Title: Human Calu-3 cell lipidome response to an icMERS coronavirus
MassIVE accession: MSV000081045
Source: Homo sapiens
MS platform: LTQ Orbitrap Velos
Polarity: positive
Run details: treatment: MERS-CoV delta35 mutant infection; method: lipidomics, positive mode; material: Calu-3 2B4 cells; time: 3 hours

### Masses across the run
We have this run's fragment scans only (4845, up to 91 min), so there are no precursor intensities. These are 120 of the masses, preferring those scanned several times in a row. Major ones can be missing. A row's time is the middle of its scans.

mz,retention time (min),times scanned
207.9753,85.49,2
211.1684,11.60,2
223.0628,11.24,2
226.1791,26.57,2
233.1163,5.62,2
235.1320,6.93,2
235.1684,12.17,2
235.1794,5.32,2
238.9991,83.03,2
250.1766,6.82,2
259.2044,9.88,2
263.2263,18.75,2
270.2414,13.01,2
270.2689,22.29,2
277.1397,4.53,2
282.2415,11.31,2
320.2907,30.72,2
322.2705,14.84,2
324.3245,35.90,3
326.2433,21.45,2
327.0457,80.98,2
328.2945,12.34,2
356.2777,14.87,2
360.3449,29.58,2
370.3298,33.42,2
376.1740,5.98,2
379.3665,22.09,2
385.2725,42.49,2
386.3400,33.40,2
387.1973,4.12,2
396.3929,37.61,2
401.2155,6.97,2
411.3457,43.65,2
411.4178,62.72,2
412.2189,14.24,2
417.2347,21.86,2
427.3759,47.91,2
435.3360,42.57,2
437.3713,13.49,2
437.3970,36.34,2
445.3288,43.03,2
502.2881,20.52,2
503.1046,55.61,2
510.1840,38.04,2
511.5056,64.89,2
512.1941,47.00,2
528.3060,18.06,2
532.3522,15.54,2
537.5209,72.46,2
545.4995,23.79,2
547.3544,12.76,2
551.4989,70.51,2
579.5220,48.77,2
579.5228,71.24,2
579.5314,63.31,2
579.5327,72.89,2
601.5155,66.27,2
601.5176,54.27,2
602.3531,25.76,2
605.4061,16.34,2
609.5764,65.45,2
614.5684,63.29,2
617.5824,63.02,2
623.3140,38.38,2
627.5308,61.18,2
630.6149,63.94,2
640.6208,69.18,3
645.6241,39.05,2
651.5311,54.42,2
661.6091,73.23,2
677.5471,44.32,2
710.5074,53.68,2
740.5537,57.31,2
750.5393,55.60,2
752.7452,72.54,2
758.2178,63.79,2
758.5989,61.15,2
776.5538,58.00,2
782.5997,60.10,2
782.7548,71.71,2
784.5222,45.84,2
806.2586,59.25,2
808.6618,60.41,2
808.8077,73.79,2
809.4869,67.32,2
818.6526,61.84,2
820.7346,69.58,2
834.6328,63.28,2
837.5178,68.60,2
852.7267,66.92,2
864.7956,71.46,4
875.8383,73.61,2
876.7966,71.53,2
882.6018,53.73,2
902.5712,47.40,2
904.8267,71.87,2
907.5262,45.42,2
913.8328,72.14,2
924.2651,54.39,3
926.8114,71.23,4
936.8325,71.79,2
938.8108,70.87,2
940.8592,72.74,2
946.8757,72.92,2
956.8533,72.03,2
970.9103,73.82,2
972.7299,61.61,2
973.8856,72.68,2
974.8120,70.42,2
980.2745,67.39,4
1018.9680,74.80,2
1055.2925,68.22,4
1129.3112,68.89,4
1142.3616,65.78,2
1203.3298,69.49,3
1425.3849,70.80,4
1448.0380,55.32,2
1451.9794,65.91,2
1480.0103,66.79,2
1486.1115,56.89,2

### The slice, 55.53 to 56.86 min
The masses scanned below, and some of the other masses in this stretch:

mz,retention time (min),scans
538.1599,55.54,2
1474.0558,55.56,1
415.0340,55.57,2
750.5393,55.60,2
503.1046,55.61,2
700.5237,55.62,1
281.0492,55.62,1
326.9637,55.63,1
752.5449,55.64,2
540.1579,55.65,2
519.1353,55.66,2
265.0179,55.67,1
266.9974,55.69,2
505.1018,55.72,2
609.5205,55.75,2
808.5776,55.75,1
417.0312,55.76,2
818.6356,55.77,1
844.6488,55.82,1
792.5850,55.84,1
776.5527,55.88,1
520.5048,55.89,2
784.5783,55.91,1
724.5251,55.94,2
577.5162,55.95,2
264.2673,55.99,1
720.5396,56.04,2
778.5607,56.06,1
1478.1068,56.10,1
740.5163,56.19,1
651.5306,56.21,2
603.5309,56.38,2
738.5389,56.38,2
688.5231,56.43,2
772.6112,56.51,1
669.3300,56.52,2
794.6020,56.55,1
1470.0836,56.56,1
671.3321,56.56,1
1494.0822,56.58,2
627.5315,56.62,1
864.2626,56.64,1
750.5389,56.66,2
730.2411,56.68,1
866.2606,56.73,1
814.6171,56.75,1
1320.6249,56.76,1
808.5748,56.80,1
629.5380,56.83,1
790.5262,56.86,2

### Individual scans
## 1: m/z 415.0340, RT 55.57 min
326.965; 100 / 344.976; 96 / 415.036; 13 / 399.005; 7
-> Reads as inorganic or metal-containing ion. Estimated probability 0.80.

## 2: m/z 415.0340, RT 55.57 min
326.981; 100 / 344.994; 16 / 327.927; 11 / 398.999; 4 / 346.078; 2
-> Reads as inorganic or metal-containing ion. Estimated probability 0.80.

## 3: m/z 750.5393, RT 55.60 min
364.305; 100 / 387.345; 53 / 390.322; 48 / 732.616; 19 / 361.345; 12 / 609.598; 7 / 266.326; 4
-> Ion formula probably C43H77NO7P+.

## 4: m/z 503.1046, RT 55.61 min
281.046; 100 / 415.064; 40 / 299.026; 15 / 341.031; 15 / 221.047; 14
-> Reads as siloxane background ion. A better scan would help confirm this. Estimated probability 0.93.

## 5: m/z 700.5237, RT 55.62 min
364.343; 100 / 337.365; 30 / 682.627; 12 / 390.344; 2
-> Ion formula probably C39H75NO7P+. A better scan would help confirm this. Some main peaks are unassigned, so the spectrum may be mixed.

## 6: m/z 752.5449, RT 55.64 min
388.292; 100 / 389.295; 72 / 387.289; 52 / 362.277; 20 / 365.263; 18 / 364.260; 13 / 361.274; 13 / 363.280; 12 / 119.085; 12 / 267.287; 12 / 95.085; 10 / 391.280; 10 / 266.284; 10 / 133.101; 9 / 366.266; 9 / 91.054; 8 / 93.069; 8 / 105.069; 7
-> Fragments with one fitting formula: 133.101 C10H13+, 119.085 C9H11+, 105.069 C8H9+, 95.085 C7H11+, 93.069 C7H9+, 91.054 C7H7+. Formula: undetermined. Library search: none.

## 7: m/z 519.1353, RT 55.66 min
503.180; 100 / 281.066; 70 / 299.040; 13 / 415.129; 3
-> Reads as siloxane background ion. A better scan would help confirm this. Estimated probability 0.93.

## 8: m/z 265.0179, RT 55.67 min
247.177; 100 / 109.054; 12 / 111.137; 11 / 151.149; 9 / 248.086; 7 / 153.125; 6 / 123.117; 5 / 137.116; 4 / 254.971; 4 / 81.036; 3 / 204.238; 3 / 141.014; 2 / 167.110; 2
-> Reads as inorganic or metal-containing ion. A better scan would help confirm this. Estimated probability 0.78.

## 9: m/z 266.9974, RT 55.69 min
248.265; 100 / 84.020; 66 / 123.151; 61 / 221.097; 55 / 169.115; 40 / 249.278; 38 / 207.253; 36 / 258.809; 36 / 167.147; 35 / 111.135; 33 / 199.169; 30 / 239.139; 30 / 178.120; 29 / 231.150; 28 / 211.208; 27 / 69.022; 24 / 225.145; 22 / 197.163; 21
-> Reads as inorganic or metal-containing ion. A better scan would help confirm this. Estimated probability 0.78.

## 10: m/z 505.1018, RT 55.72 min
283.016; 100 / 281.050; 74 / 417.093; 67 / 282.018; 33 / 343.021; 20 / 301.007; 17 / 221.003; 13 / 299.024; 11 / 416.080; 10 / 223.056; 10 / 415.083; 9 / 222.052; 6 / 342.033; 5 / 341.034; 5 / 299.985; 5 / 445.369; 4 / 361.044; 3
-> Reads as siloxane background ion. A better scan would help confirm this. Estimated probability 0.93.

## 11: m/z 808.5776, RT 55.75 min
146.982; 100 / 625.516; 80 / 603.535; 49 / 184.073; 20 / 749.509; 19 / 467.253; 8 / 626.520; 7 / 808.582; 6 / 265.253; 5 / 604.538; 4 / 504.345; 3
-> Ion formula probably C44H84NNaO8P+. Estimated probability 0.89. Class: Glycerophospholipids. A better scan would help confirm this.
Peak formulas, by exact mass:
  146.982 = C2H5NaO4P+
  265.253 = C18H33O+
  467.253 = C23H41NaO6P+
  603.535 = C39H71O4+
  749.509 = C41H75NaO8P+
  808.582 = precursor

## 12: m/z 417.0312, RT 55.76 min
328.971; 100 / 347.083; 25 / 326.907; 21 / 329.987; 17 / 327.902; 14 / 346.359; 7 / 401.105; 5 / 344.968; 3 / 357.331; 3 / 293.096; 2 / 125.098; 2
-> Reads as inorganic or metal-containing ion. A better scan would help confirm this. Estimated probability 0.78.

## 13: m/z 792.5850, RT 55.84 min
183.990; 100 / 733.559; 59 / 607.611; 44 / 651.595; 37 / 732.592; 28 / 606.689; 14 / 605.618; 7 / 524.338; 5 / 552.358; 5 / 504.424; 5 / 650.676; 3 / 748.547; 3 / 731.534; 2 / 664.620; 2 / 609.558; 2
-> Ion formula probably C46H83NO7P+. A better scan would help confirm this.

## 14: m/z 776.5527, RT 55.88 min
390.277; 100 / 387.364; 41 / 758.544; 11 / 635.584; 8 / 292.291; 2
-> Probably PE O-40:7, C45H78NO7P, as [M+H]+. Estimated probability 0.72.
Peak formulas, by exact mass:
  390.277 = C20H41NO4P+
  758.544 = C45H77NO6P+

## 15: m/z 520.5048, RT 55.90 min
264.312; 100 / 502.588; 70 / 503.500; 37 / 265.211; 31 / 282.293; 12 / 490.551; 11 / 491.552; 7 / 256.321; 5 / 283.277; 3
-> Ion formula C34H66NO2+; adduct and structure open. A better scan would help confirm this. Some main peaks are unassigned, so the spectrum may be mixed.

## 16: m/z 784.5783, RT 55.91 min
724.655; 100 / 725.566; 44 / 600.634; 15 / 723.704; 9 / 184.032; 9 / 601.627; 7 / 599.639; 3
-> Ion formula probably C44H83NO8P+. A better scan would help confirm this. Some main peaks are unassigned, so the spectrum may be mixed.

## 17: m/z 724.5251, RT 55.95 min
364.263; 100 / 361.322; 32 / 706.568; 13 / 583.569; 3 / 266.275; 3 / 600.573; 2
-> Ion formula probably C41H75NO7P+. Estimated probability 0.83. Class: Glycerophospholipids.
Peak formulas, by exact mass:
  364.263 = C25H34NO+

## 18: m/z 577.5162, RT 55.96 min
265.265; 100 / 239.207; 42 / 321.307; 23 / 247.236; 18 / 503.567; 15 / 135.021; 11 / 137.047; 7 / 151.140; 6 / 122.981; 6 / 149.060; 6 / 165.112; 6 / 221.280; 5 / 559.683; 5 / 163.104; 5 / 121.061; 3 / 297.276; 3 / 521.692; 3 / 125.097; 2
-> Ion formula C37H69O4+; adduct and structure open. A better scan would help confirm this.

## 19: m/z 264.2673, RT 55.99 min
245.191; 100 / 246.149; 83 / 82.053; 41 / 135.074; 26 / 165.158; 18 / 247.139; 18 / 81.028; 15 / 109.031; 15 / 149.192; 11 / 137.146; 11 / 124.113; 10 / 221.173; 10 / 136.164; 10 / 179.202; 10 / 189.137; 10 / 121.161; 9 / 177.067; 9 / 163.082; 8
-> Ion formula probably C18H34N+. This ion alone may not settle the call.

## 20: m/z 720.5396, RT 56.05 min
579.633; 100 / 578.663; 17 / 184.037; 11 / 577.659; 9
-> Ion formula probably C39H77NO8P+. What was isolated is the M+2 isotope of that ion.

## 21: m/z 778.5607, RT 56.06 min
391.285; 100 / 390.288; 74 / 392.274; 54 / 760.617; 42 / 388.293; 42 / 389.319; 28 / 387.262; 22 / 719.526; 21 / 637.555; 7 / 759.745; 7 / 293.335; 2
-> Ion formula probably C45H79NO7P+. What was isolated is the M+2 isotope of that ion. Estimated probability 0.67.

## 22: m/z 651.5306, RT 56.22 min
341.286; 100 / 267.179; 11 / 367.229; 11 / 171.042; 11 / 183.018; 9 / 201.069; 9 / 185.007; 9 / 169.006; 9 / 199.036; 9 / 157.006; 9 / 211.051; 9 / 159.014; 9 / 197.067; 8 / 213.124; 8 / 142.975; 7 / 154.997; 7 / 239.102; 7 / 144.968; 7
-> Ion formula C43H71O4+; adduct and structure open. A better scan would help confirm this.

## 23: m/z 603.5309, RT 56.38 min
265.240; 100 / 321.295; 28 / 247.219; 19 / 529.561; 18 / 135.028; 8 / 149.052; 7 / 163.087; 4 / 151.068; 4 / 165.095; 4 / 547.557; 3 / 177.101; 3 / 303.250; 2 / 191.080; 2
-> Ion formula probably C39H71O4+. A better scan would help confirm this. Some main peaks are unassigned, so the spectrum may be mixed.

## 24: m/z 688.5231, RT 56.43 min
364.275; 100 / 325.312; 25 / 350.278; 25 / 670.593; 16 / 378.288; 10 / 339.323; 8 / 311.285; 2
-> C38H75NO7P+; most likely C38H74NO7P as [M+H]+. No structure assigned. Estimated probability 0.93. Class: Glycerophospholipids. A better scan would help confirm this.

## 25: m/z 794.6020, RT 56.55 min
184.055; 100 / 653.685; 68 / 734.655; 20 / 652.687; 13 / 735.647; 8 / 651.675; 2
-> Ion formula probably C46H85NO7P+. Some main peaks are unassigned, so the spectrum may be mixed.

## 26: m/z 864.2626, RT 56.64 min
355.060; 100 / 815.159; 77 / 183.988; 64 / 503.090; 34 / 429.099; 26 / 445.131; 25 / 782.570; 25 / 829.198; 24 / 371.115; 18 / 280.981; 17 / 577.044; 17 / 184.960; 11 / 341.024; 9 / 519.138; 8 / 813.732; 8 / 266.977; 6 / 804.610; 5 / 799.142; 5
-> Reads as siloxane background ion. A better scan would help confirm this. Estimated probability 0.93.

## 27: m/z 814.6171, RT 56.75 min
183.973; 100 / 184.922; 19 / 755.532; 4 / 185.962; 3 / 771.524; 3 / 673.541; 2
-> Ion formula probably C46H87NO8P+. What was isolated is the M+2 isotope of that ion.

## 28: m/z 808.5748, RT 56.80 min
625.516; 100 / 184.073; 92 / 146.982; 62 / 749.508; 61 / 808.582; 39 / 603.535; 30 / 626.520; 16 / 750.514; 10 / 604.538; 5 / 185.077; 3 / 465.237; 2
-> Ion formula probably C44H84NNaO8P+. A better scan would help confirm this. Estimated probability 0.61.
Peak formulas, by exact mass:
  146.982 = C2H5NaO4P+
  603.535 = C39H71O4+
  749.508 = C41H75NaO8P+
  808.582 = precursor

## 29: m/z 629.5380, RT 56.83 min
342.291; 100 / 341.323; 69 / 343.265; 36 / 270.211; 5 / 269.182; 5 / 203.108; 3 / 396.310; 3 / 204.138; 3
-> Ion formula probably C41H71O4+. What was isolated is the M+2 isotope of that ion.

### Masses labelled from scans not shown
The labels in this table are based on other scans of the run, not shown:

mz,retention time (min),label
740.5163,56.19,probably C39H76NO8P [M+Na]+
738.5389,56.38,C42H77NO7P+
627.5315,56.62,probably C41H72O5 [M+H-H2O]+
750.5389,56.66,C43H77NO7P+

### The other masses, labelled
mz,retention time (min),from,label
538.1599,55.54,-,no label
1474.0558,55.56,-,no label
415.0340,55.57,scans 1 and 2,probably an inorganic or metal-containing ion
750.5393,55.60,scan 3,tentatively C43H77NO7P+
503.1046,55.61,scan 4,probably a siloxane background ion
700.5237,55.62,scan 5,tentatively C39H75NO7P+ (the spectrum may be mixed)
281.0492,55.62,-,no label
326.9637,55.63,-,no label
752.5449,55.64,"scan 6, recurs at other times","no label (perhaps background, or a peak's tail)"
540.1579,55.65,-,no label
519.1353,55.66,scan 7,probably a siloxane background ion
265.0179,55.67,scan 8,probably an inorganic or metal-containing ion
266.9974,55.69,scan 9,probably an inorganic or metal-containing ion
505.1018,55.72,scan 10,probably a siloxane background ion
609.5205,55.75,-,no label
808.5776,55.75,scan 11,tentatively C44H84NNaO8P+
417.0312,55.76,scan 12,probably an inorganic or metal-containing ion
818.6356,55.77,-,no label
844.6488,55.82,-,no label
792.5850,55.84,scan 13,tentatively C46H83NO7P+
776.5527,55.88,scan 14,"likely PE O-40:7, C45H78NO7P [M+H]+"
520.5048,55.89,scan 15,probably C34H66NO2+ (the spectrum may be mixed)
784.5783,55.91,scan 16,tentatively C44H83NO8P+ (the spectrum may be mixed)
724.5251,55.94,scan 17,tentatively C41H75NO7P+
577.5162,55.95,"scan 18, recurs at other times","probably C37H69O4+ (perhaps background, or a peak's tail)"
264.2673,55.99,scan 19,tentatively C18H34N+
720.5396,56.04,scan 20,perhaps an isotope peak of C39H77NO8P+
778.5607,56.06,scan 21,perhaps an isotope peak of C45H79NO7P+
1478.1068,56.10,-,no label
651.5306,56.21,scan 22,probably C43H71O4+
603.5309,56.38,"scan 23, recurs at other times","tentatively C39H71O4+ (the spectrum may be mixed) (perhaps background, or a peak's tail)"
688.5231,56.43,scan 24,probably C38H74NO7P [M+H]+
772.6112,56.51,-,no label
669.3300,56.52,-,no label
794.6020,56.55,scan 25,tentatively C46H85NO7P+ (the spectrum may be mixed)
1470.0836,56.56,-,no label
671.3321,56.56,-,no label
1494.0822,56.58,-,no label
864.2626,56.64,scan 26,probably a siloxane background ion
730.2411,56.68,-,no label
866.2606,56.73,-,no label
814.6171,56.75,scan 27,perhaps an isotope peak of C46H87NO8P+
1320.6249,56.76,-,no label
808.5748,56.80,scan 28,tentatively C44H84NNaO8P+
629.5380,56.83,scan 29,perhaps an isotope peak of C41H71O4+
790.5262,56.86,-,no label